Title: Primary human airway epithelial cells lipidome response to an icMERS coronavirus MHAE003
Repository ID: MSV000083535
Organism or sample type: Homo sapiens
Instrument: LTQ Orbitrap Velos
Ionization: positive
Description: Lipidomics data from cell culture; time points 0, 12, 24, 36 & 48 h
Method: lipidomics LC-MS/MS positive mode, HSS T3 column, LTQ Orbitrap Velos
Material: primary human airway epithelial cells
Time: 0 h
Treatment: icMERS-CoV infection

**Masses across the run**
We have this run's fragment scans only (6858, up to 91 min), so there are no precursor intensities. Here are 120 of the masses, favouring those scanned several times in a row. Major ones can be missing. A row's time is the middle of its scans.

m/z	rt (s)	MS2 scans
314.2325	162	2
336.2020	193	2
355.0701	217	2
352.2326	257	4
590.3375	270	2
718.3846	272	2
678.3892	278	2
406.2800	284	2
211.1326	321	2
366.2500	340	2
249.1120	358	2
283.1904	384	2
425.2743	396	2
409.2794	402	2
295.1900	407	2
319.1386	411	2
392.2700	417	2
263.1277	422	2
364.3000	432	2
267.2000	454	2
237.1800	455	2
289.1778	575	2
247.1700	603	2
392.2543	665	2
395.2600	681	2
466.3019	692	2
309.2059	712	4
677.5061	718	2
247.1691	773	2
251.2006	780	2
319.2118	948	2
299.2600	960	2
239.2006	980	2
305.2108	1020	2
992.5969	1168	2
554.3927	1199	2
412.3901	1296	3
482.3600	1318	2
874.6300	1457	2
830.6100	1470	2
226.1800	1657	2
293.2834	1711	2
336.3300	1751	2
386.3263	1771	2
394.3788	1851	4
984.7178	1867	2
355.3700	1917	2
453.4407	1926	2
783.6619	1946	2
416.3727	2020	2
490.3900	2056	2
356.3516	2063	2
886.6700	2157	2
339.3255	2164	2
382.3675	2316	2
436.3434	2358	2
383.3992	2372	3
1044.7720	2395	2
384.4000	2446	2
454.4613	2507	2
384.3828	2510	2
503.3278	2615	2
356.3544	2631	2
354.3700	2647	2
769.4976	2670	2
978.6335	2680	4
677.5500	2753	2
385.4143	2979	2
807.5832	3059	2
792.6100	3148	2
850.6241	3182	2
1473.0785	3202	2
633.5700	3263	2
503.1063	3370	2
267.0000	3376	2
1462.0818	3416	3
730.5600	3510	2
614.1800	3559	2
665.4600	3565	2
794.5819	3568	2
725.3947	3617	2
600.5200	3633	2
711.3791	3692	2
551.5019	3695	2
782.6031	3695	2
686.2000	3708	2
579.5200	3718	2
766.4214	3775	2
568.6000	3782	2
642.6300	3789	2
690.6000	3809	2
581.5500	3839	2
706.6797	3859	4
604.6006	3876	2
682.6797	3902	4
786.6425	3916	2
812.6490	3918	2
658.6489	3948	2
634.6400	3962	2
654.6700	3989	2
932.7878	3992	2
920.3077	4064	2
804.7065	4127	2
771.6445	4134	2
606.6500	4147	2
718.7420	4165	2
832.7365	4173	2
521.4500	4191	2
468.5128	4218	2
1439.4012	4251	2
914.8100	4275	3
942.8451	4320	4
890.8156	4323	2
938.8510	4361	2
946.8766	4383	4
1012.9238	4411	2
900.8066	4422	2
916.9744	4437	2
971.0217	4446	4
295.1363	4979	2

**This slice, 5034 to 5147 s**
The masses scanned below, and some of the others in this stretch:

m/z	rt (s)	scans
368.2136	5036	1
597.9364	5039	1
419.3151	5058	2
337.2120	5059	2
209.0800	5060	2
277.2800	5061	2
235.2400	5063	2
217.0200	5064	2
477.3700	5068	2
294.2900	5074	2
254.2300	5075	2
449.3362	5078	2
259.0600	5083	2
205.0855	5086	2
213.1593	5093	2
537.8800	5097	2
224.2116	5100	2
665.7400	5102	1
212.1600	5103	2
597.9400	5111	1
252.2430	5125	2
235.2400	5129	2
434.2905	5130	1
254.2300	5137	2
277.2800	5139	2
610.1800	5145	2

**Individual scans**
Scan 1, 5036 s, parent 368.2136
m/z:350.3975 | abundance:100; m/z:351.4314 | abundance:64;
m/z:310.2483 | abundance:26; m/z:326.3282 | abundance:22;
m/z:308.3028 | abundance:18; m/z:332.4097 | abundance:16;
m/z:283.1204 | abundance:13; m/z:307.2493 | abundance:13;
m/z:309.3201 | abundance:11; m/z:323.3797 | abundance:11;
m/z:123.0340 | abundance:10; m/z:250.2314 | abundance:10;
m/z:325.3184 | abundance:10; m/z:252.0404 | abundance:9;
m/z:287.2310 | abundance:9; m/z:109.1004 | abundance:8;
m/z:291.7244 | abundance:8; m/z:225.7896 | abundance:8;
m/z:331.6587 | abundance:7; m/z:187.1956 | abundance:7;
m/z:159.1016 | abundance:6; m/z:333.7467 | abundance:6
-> Small ions: 159.1016 C8H15O3+, 109.1004 C8H13+. No formula scored well. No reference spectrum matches.

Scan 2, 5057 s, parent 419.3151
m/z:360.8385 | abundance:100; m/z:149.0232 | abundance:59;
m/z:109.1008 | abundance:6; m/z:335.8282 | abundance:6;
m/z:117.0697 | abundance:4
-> C26H43O4+; most likely C26H42O4 as [M+H]+. No structure assigned.

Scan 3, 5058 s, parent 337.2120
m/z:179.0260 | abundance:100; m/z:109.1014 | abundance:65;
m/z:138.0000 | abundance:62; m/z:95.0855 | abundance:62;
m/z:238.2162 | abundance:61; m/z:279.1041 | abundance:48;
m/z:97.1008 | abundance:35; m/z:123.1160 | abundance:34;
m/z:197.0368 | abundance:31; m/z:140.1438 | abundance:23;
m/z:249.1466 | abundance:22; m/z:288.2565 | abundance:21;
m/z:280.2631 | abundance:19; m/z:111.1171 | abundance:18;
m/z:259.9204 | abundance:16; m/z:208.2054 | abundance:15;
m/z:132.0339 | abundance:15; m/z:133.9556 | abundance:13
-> Small ions: 140.1438 C9H18N+, 123.1160 C9H15+, 111.1171 C8H15+, 109.1014 C8H13+, 97.1008 C7H13+, 95.0855 C7H11+. No formula scored well. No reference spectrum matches.

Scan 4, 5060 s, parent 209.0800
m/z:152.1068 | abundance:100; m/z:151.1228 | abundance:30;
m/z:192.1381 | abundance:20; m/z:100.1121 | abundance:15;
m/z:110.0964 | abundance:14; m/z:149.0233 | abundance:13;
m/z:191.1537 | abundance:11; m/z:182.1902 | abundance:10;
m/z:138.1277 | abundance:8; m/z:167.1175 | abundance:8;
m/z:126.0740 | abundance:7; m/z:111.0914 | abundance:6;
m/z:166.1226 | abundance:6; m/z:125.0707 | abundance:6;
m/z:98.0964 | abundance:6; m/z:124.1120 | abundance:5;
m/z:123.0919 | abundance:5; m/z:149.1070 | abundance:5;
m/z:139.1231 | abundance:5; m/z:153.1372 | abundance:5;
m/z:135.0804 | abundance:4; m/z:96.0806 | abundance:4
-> Ion formula probably C11H13O4+. This scan alone may not settle the call.

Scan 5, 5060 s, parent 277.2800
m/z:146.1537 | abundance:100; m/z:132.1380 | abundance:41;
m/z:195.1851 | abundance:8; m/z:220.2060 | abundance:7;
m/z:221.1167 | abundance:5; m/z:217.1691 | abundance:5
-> No formula scored well. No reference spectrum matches.

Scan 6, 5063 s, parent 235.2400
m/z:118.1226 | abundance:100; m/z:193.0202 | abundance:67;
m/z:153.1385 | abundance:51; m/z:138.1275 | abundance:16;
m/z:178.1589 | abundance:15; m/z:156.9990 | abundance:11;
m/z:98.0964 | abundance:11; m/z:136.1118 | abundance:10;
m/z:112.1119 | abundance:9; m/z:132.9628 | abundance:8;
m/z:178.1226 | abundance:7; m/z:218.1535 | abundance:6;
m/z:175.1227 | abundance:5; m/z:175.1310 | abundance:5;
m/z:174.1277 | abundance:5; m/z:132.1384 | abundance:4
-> The ion at 118.1226 would be the monomer if this is a proton-bound dimer. No formula scored well. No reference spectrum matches.

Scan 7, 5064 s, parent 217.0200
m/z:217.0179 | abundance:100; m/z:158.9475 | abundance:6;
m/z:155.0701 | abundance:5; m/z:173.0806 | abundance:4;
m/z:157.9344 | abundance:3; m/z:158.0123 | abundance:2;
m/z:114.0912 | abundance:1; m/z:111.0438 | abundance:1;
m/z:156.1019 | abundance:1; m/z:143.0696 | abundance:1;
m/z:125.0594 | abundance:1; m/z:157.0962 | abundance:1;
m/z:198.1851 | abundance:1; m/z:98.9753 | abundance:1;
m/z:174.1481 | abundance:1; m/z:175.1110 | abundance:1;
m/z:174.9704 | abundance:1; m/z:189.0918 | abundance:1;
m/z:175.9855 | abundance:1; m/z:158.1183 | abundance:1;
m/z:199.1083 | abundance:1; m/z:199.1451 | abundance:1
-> No formula scored well. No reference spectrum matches.

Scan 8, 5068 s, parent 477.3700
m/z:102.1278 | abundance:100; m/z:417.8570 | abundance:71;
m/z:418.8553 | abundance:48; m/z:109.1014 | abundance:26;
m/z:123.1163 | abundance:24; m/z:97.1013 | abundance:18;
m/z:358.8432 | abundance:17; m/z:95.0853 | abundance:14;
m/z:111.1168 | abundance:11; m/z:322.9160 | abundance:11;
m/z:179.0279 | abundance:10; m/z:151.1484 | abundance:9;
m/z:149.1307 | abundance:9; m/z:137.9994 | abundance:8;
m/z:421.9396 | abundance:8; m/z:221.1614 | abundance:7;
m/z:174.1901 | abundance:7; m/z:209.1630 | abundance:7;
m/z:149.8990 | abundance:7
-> Small ions: 151.1484 C11H19+, 123.1163 C9H15+, 111.1168 C8H15+, 109.1014 C8H13+, 102.1278 C6H16N+, 97.1013 C7H13+, 95.0853 C7H11+. No formula scored well. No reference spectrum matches.

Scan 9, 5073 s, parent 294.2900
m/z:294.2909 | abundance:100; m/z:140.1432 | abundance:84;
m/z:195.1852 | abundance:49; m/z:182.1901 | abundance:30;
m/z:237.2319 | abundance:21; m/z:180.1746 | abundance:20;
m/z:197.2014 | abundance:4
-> C18H36N3+; most likely C18H35N3 as [M+H]+. No structure assigned.
Annotated peaks:
- 140.1432: C9H18N+ loss of C9H18N2
- 180.1746: C12H22N+ loss of C6H14N2
- 182.1901: C12H24N+ loss of C6H12N2
- 195.1852: C12H23N2+ loss of C6H13N
- 197.2014: C12H25N2+ loss of C6H11N
- 237.2319: C15H29N2+ loss of C3H7N
- 294.2909: C18H36N3+ precursor

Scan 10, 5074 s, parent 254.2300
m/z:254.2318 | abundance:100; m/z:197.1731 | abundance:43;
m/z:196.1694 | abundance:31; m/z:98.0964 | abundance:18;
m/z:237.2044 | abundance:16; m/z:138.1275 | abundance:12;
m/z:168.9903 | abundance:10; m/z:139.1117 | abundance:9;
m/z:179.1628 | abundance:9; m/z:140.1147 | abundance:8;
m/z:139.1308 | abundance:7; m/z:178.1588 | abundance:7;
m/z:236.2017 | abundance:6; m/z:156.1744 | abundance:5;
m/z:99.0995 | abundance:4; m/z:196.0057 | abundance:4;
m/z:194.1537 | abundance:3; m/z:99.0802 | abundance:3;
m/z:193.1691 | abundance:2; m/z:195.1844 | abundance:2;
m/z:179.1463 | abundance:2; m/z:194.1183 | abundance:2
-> Ion formula probably C15H29N2O+. What was isolated is the M+1 isotope of that ion.

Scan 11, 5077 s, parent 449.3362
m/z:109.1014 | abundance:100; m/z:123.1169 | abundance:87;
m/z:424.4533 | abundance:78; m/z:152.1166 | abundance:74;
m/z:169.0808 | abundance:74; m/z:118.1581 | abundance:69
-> Ion formula probably C26H45N2O4+. This scan alone may not settle the call.

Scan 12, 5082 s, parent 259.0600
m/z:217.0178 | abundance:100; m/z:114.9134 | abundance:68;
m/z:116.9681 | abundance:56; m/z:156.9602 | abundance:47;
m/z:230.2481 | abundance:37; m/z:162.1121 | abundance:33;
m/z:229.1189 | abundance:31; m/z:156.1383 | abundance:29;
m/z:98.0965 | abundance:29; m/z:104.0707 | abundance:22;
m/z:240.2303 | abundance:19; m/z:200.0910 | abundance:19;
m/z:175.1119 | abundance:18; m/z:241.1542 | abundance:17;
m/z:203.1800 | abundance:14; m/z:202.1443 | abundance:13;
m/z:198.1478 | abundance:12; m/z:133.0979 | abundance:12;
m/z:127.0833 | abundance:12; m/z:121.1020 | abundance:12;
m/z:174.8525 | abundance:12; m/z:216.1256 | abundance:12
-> Small ions: 104.0707 C4H10NO2+, 98.0965 C6H12N+. No formula scored well. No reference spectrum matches.

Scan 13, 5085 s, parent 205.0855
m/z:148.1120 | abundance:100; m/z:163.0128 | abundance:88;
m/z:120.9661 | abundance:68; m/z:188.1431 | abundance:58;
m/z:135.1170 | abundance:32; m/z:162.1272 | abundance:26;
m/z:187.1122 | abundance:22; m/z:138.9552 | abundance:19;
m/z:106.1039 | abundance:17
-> No formula scored well. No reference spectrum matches.

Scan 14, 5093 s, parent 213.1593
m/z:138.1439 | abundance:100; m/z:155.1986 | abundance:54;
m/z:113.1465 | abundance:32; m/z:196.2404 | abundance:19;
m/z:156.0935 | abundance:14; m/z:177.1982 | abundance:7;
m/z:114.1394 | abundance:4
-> Ion formula probably C11H21N2O2+. This scan alone may not settle the call. Some main peaks are unassigned, so the spectrum may be mixed.

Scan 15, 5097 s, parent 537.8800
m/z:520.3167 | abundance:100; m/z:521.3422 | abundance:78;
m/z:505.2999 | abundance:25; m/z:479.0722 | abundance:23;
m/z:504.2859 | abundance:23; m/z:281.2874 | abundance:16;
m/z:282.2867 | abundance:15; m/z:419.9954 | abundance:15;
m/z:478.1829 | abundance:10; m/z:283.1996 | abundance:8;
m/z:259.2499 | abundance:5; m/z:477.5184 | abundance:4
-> Reads as inorganic or metal-containing ion. This scan alone may not settle the call.

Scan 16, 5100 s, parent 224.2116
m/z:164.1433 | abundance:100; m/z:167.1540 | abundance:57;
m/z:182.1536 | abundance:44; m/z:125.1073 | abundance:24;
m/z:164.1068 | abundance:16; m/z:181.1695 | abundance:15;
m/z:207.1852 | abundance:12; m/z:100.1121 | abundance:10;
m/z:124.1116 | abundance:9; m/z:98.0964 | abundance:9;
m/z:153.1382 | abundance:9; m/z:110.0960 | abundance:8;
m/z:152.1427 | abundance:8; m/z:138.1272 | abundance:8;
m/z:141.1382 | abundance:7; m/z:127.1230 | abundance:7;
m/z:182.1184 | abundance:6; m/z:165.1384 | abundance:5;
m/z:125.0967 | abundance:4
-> C13H26N3+; most likely C13H25N3 as [M+H]+. No structure assigned.
Annotated peaks:
- 98.0964: C6H12N+ loss of C7H14N2
- 100.1121: C6H14N+ loss of C7H12N2
- 110.0960: C7H12N+ loss of C6H14N2
- 124.1116: C8H14N+ loss of C5H12N2
- 125.1073: C7H13N2+ loss of C6H13N
- 127.1230: C7H15N2+ loss of C6H11N
- 138.1272: C9H16N+ loss of C4H10N2
- 141.1382: C8H17N2+ loss of C5H9N
- 152.1427: C10H18N+ loss of C3H8N2
- 153.1382: C9H17N2+ loss of C4H9N
- 164.1433: C11H18N+ loss of C2H8N2
- 165.1384: C10H17N2+ loss of C3H9N
- 167.1540: C10H19N2+ loss of C3H7N
- 181.1695: C11H21N2+ loss of C2H5N
- 207.1852: C13H23N2+ loss of NH3
Ranked candidates for C13H25N3 [M+H]+:
- 0.11 CC(C)C1N2CC3(C)CN1CC(C)(C2)C3N
- 0.89 not listed

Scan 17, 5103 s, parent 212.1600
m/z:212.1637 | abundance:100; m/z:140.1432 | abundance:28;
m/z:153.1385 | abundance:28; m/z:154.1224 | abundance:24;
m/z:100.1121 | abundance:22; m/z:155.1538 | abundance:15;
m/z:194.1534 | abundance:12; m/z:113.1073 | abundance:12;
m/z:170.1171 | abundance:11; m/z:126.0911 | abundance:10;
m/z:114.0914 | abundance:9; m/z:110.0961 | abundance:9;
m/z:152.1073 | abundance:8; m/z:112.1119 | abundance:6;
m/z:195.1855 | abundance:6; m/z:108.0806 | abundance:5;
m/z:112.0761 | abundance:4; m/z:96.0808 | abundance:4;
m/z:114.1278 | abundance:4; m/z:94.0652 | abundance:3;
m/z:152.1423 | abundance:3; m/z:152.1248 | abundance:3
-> No formula scored well. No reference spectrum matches.

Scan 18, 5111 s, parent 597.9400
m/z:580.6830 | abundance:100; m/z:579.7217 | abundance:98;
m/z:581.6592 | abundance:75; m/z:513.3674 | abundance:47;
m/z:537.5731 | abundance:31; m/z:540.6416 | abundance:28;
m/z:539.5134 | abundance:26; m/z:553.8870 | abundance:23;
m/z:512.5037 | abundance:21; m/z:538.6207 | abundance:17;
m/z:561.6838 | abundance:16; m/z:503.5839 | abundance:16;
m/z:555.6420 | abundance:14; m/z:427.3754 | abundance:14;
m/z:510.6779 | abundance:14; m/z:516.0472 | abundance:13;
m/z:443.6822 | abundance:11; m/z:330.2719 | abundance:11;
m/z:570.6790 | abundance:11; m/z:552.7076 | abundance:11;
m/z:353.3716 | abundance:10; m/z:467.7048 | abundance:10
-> Reads as inorganic or metal-containing ion.

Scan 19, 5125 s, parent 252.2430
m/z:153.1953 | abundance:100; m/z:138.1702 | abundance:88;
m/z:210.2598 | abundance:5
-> The ion is C15H30N3+. This scan alone may not settle the call. Some main peaks are unassigned, so the spectrum may be mixed.

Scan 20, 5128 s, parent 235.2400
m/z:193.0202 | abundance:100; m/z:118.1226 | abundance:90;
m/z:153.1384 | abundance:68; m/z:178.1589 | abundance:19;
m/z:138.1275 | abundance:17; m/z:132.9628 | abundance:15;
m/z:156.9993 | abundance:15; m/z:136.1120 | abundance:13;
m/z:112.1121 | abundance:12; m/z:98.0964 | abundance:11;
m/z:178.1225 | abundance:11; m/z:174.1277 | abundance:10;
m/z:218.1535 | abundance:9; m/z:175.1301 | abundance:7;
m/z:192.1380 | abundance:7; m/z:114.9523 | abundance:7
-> The ion at 118.1226 would be the monomer if this is a proton-bound dimer. No formula scored well. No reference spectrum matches.

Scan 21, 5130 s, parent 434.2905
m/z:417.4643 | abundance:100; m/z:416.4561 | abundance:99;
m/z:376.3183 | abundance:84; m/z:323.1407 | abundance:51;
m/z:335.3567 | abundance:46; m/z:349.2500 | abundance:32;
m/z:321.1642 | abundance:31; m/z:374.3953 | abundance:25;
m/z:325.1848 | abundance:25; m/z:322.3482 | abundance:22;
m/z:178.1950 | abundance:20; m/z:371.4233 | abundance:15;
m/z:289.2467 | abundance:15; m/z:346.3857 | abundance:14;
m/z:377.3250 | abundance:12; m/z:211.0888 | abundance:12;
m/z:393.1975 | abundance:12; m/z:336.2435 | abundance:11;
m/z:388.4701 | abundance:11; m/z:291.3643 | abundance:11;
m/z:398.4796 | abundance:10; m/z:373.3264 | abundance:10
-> Ion formula probably C25H40NO5+. This scan alone may not settle the call. Some main peaks are unassigned, so the spectrum may be mixed.

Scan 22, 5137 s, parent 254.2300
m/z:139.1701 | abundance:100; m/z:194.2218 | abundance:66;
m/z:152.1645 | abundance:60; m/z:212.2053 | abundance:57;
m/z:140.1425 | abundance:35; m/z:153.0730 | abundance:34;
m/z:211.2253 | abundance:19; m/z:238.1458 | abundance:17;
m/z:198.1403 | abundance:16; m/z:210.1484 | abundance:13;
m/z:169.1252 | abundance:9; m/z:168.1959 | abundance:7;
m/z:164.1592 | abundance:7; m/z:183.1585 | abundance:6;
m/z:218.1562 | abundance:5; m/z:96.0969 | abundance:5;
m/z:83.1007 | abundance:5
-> Losses from the precursor: HNCO to 211.2253. No formula scored well. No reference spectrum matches.

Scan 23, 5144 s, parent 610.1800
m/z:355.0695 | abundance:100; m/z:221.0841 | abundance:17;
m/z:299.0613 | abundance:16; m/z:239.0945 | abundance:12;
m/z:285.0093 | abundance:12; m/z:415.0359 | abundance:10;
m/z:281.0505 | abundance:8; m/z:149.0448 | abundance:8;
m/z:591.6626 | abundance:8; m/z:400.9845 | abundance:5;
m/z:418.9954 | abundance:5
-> Reads as siloxane background ion.

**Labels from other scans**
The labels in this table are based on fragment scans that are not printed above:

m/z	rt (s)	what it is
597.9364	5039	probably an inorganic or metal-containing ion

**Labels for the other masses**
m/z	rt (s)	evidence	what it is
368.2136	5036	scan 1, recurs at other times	unassigned (perhaps background, or a peak's tail)
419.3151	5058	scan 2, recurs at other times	probably C26H42O4 [M+H]+ (perhaps background, or a peak's tail)
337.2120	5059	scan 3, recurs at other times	unassigned (perhaps background, or a peak's tail)
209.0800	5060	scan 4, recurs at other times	tentatively C11H13O4+ (perhaps background, or a peak's tail)
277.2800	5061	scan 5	unassigned
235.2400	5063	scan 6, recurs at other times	unassigned (perhaps background, or a peak's tail)
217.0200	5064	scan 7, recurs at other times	unassigned (perhaps background, or a peak's tail)
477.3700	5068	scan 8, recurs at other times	unassigned (perhaps background, or a peak's tail)
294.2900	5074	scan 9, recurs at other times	probably C18H35N3 [M+H]+ (perhaps background, or a peak's tail)
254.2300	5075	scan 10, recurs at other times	perhaps an isotope peak of C15H29N2O+ (perhaps background, or a peak's tail)
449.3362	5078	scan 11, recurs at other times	tentatively C26H45N2O4+ (perhaps background, or a peak's tail)
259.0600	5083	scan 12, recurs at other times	unassigned (perhaps background, or a peak's tail)
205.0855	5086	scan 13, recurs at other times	unassigned (perhaps background, or a peak's tail)
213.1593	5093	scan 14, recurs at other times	tentatively C11H21N2O2+ (the spectrum may be mixed) (perhaps background, or a peak's tail)
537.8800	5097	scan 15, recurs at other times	probably an inorganic or metal-containing ion (perhaps background, or a peak's tail)
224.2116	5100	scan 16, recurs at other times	probably C13H25N3 [M+H]+ (perhaps background, or a peak's tail)
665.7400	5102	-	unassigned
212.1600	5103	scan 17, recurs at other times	unassigned (perhaps background, or a peak's tail)
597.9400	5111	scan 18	probably an inorganic or metal-containing ion
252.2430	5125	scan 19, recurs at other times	probably C15H30N3+ (the spectrum may be mixed) (perhaps background, or a peak's tail)
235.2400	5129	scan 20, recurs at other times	unassigned (perhaps background, or a peak's tail)
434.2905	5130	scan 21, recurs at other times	tentatively C25H40NO5+ (the spectrum may be mixed) (perhaps background, or a peak's tail)
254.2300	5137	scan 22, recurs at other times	unassigned (perhaps background, or a peak's tail)
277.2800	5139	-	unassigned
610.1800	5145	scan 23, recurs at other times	probably a siloxane background ion (perhaps background, or a peak's tail)